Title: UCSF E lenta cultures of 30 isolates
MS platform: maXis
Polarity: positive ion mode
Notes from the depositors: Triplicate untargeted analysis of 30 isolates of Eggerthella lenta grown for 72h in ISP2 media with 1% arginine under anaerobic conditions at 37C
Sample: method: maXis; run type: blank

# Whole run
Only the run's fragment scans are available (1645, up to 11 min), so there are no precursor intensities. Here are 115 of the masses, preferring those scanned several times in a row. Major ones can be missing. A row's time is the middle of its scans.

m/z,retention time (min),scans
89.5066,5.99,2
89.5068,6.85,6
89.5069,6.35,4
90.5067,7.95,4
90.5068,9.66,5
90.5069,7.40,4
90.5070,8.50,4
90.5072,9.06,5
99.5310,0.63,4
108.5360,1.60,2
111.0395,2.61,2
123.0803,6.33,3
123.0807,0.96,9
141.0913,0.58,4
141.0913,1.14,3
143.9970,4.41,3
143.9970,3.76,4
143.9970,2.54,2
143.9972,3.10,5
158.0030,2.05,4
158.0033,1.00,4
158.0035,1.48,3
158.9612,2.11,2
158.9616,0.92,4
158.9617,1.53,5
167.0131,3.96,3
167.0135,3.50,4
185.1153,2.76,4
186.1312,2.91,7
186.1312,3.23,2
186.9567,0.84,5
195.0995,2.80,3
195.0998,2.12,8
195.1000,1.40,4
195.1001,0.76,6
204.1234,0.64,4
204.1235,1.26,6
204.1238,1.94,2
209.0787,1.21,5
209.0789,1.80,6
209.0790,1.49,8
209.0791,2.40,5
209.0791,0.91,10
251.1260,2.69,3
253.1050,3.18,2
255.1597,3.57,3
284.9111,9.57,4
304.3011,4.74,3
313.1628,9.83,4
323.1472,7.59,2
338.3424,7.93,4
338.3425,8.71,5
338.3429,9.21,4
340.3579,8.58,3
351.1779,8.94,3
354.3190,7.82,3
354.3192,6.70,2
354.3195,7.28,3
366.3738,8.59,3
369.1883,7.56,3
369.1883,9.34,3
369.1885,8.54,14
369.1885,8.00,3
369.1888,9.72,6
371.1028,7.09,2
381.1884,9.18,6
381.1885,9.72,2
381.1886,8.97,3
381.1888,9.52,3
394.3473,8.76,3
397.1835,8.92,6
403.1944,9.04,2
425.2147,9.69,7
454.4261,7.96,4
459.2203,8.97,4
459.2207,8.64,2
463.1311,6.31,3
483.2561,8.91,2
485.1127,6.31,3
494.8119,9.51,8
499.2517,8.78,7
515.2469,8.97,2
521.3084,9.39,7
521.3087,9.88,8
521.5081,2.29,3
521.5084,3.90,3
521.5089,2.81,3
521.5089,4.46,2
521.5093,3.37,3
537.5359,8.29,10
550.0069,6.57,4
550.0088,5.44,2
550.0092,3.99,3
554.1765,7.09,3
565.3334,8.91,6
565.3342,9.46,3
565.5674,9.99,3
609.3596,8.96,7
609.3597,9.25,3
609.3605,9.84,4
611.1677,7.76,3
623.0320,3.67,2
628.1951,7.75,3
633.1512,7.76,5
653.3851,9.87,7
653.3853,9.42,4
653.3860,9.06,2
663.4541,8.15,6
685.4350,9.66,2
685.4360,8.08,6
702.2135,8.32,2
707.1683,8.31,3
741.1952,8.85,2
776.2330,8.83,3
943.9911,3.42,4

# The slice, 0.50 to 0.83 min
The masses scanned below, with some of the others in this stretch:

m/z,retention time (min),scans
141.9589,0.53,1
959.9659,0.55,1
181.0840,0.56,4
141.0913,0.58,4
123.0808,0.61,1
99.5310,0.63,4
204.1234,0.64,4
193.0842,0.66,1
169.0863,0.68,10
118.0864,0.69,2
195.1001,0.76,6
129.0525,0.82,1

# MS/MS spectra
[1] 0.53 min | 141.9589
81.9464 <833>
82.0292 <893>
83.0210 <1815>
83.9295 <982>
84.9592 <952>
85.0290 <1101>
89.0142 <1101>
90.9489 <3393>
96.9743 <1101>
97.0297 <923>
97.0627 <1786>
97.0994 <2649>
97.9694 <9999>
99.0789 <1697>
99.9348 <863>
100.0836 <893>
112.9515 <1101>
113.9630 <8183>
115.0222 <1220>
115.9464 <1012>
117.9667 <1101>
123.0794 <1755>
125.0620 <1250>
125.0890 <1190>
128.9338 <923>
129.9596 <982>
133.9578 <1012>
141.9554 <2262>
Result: Losses from the precursor: CO to 113.9630, CO2 to 97.9694. Formula: undetermined. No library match.

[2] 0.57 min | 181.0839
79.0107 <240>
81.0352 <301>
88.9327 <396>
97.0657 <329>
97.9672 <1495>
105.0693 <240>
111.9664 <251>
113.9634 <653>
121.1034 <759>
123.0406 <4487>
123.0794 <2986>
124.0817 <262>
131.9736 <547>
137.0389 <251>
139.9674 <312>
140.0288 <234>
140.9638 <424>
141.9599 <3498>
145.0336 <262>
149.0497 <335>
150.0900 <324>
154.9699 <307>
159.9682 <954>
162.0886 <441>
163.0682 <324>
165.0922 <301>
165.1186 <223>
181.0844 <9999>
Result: Best ion formula, uncertain: C8H14NaO3+. A better scan would help confirm this.

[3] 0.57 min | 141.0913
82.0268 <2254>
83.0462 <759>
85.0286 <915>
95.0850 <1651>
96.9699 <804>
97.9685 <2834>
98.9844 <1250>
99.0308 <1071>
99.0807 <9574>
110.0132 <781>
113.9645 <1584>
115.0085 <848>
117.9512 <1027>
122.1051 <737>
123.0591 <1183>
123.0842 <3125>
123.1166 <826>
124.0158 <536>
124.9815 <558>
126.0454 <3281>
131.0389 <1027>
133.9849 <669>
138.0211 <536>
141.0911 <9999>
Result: Ion formula C8H13O2+; adduct and structure open.

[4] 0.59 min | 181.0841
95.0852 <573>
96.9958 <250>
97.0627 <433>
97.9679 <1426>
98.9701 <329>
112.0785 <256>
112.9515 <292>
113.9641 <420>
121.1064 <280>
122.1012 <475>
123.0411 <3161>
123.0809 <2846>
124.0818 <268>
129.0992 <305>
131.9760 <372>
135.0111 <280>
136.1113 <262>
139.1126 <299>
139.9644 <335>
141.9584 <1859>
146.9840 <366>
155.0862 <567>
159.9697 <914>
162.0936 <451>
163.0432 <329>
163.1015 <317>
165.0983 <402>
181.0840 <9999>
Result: Best ion formula, uncertain: C8H14NaO3+.

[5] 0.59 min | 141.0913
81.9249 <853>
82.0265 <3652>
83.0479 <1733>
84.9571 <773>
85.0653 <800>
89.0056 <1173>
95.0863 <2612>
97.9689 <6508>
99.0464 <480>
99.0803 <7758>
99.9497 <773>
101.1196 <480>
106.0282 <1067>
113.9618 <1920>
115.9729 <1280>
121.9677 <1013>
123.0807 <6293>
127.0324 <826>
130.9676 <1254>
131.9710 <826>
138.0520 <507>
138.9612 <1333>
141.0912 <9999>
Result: Ion formula C8H13O2+; adduct and structure open.

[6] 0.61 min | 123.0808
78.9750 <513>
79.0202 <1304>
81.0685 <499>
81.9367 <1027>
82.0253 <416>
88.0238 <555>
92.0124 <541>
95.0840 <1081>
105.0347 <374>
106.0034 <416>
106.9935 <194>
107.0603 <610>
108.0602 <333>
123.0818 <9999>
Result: Best ion formula, uncertain: C8H11O+.

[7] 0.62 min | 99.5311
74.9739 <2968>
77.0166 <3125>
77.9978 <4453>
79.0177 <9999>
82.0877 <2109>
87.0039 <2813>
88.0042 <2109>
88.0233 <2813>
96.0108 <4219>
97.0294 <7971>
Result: Formula: undetermined. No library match.

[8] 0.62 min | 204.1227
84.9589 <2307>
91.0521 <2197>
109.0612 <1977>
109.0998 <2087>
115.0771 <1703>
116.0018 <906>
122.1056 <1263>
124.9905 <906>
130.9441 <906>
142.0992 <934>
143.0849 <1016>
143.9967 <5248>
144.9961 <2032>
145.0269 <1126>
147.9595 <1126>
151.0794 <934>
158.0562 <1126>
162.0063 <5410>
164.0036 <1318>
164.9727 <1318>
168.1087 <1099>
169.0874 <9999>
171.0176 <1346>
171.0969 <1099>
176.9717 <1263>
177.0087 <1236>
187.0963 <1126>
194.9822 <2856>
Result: Ion formula C9H18NO4+; adduct and structure open. A better scan would help confirm this. Much of the strong signal is not assigned to this ion.

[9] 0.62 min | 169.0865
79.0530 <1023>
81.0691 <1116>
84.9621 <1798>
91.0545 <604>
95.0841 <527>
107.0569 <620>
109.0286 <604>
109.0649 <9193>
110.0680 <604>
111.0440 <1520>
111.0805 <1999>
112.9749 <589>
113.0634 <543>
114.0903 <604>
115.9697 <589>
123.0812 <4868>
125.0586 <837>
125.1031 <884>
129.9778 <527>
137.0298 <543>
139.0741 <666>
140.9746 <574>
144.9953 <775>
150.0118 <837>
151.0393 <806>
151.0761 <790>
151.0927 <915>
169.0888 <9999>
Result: Losses from the precursor: CH2O2 to 123.0812, C2H4O2 to 109.0649. Formula candidates: C9H13O3+, score 0.89. Top candidate: [M+H]+ of C9H12O3. If C9H13O3+: assigned product ions: 151.0761 C9H11O2+, 123.0812 C8H11O+, 111.0805 C7H11O+, 111.0440 C6H7O2+, 109.0649 C7H9O+, 109.0286 C6H5O2+, 91.0545 C7H7+, 81.0691 C6H9+. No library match.

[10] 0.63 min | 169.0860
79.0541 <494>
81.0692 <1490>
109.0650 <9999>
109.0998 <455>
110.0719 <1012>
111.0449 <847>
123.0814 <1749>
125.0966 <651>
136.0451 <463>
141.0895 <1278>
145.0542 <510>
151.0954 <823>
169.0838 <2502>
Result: C9H13O3+; most likely C9H12O3 as [M+H]+. No structure assigned.
Peak formulas, by exact mass:
  m/z 79.0541 C6H7+
  m/z 81.0692 C6H9+
  m/z 109.0650 C7H9O+
  m/z 111.0449 C6H7O2+
  m/z 123.0814 C8H11O+
  m/z 125.0966 C8H13O+

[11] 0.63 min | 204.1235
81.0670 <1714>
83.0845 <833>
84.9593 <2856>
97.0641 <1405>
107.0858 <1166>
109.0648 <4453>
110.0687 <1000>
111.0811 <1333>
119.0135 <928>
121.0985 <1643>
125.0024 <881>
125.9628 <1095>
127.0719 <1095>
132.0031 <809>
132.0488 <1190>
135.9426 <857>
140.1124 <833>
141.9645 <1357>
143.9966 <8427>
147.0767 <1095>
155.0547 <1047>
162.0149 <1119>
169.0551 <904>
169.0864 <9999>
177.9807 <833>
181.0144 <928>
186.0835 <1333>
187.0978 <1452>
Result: Ion formula C9H18NO4+; adduct and structure open. Much of the strong signal is not assigned to this ion.

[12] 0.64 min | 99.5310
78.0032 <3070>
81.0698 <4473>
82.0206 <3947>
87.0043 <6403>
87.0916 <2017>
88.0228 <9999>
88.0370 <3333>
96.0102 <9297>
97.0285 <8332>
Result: Formula: undetermined. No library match.

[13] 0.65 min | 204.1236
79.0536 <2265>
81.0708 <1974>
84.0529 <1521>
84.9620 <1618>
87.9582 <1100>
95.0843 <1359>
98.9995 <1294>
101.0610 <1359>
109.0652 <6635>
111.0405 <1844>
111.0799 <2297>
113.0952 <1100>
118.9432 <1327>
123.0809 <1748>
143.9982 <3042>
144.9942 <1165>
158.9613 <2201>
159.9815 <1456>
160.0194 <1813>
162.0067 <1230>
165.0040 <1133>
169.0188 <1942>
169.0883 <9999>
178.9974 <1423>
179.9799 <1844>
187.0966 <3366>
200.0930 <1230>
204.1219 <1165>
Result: Ion formula C9H18NO4+; adduct and structure open. Much of the strong signal is not assigned to this ion.

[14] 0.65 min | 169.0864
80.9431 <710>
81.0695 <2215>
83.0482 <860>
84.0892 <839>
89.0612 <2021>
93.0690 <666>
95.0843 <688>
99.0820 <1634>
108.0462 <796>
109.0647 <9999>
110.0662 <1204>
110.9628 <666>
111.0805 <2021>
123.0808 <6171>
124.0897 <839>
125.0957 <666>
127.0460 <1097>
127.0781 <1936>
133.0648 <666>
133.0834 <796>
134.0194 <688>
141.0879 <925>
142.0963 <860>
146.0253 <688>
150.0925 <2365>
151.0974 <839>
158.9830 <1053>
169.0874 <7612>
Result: C9H13O3+; most likely C9H12O3 as [M+H]+. No structure assigned.
Peak formulas, by exact mass:
  m/z 81.0695 C6H9+
  m/z 93.0690 C7H9+
  m/z 109.0647 C7H9O+
  m/z 111.0805 C7H11O+
  m/z 123.0808 C8H11O+
  m/z 125.0957 C8H13O+
  m/z 133.0648 C9H9O+
  m/z 169.0874 precursor

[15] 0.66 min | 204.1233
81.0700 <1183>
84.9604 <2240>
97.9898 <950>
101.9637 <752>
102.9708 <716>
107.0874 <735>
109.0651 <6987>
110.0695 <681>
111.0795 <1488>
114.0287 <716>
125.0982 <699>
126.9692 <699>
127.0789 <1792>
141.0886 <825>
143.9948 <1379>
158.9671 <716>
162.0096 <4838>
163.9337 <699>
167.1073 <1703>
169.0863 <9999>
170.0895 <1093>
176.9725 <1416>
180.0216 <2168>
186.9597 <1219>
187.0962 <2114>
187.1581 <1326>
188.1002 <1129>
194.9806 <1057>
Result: Ion formula C9H18NO4+; adduct and structure open.

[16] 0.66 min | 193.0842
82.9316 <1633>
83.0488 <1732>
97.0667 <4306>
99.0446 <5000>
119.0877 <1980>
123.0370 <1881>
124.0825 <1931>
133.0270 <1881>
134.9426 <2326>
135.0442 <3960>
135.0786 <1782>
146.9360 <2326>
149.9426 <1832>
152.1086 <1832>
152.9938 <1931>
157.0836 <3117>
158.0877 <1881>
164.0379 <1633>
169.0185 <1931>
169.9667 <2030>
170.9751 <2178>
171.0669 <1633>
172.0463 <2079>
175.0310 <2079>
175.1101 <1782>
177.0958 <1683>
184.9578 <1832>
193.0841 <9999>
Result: Best ion formula, uncertain: C9H14NaO3+. Much of the strong signal is not assigned to this ion.

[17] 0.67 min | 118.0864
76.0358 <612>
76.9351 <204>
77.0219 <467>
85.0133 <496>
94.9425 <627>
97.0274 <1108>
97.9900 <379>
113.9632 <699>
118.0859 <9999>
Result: Best ion formula, uncertain: C5H12NO2+.

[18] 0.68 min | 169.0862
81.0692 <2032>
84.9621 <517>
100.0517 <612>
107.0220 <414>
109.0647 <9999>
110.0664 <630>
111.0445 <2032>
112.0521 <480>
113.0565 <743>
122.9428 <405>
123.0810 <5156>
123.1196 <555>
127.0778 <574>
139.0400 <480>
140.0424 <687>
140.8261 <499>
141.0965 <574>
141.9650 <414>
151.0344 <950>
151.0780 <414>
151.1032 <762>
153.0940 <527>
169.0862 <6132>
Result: C9H13O3+; most likely C9H12O3 as [M+H]+. No structure assigned.
Peak formulas, by exact mass:
  m/z 81.0692 C6H9+
  m/z 109.0647 C7H9O+
  m/z 111.0445 C6H7O2+
  m/z 123.0810 C8H11O+
  m/z 139.0400 C7H7O3+
  m/z 169.0862 precursor

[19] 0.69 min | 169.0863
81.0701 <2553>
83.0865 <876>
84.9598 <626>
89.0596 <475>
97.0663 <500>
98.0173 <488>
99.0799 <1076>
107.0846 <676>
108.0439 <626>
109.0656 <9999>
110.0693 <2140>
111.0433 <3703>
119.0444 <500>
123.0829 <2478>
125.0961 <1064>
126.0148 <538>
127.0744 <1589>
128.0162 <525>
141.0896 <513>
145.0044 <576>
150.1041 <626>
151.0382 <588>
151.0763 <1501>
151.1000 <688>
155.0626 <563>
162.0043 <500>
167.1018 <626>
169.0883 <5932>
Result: Losses from the precursor: H2O to 151.0763, C2H2O to 127.0744, CO2 to 125.0961, C2H4O2 to 109.0656. Formula candidates: C9H13O3+, score 0.92. Top candidate: [M+H]+ of C9H12O3. If C9H13O3+: fragment formulas: 151.0763 C9H11O2+, 125.0961 C8H13O+, 111.0433 C6H7O2+, 109.0656 C7H9O+, 99.0799 C6H11O+, 89.0596 C4H9O2+, 83.0865 C6H11+, 81.0701 C6H9+. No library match.

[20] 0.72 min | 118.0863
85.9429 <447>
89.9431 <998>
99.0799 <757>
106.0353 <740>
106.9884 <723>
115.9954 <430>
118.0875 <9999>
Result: Best ion formula, uncertain: C5H12NO2+.

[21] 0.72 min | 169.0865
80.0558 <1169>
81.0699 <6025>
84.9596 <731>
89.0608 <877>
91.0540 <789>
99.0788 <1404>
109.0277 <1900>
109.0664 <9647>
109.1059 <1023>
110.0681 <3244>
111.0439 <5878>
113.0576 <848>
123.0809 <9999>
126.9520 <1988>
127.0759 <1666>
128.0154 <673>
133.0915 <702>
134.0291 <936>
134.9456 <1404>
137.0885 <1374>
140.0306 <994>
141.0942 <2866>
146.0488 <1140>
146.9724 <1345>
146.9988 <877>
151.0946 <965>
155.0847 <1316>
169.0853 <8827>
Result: C9H13O3+; most likely C9H12O3 as [M+H]+. No structure assigned.

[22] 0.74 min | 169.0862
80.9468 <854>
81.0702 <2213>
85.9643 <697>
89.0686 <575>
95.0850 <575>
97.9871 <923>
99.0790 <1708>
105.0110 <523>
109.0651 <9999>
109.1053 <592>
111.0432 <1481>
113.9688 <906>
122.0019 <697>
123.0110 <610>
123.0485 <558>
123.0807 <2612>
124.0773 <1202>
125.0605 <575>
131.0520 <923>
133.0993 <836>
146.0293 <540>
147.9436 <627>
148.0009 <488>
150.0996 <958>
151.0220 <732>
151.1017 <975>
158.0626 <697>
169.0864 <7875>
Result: C9H13O3+; most likely C9H12O3 as [M+H]+. No structure assigned.
Peak formulas, by exact mass:
  m/z 81.0702 C6H9+
  m/z 95.0850 C7H11+
  m/z 109.0651 C7H9O+
  m/z 123.0807 C8H11O+
  m/z 125.0605 C7H9O2+
  m/z 169.0864 precursor

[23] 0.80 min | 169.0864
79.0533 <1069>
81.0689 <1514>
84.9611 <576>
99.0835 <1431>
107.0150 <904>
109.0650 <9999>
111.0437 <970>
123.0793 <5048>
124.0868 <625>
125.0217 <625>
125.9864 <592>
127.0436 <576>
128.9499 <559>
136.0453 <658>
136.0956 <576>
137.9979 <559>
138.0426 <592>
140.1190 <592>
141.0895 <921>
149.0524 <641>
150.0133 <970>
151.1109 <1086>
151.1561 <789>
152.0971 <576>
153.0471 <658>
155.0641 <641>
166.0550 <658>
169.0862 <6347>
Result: Ion formula C9H13O3+; adduct and structure open.

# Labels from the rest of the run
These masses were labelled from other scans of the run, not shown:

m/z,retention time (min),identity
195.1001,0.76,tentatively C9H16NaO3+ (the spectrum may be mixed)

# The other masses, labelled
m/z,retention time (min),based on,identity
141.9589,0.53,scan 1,no label
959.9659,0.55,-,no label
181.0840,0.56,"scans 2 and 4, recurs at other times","tentatively C8H14NaO3+ (perhaps background, or a peak's tail)"
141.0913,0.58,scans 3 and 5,probably C8H13O2+
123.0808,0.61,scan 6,tentatively C8H11O+
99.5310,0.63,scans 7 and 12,no label
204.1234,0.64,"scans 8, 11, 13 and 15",probably C9H18NO4+ (the spectrum may be mixed)
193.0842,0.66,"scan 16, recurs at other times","tentatively C9H14NaO3+ (the spectrum may be mixed) (perhaps background, or a peak's tail)"
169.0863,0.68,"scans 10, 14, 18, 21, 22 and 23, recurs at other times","probably C9H12O3 [M+H]+ (perhaps background, or a peak's tail)"
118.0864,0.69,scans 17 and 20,tentatively C5H12NO2+
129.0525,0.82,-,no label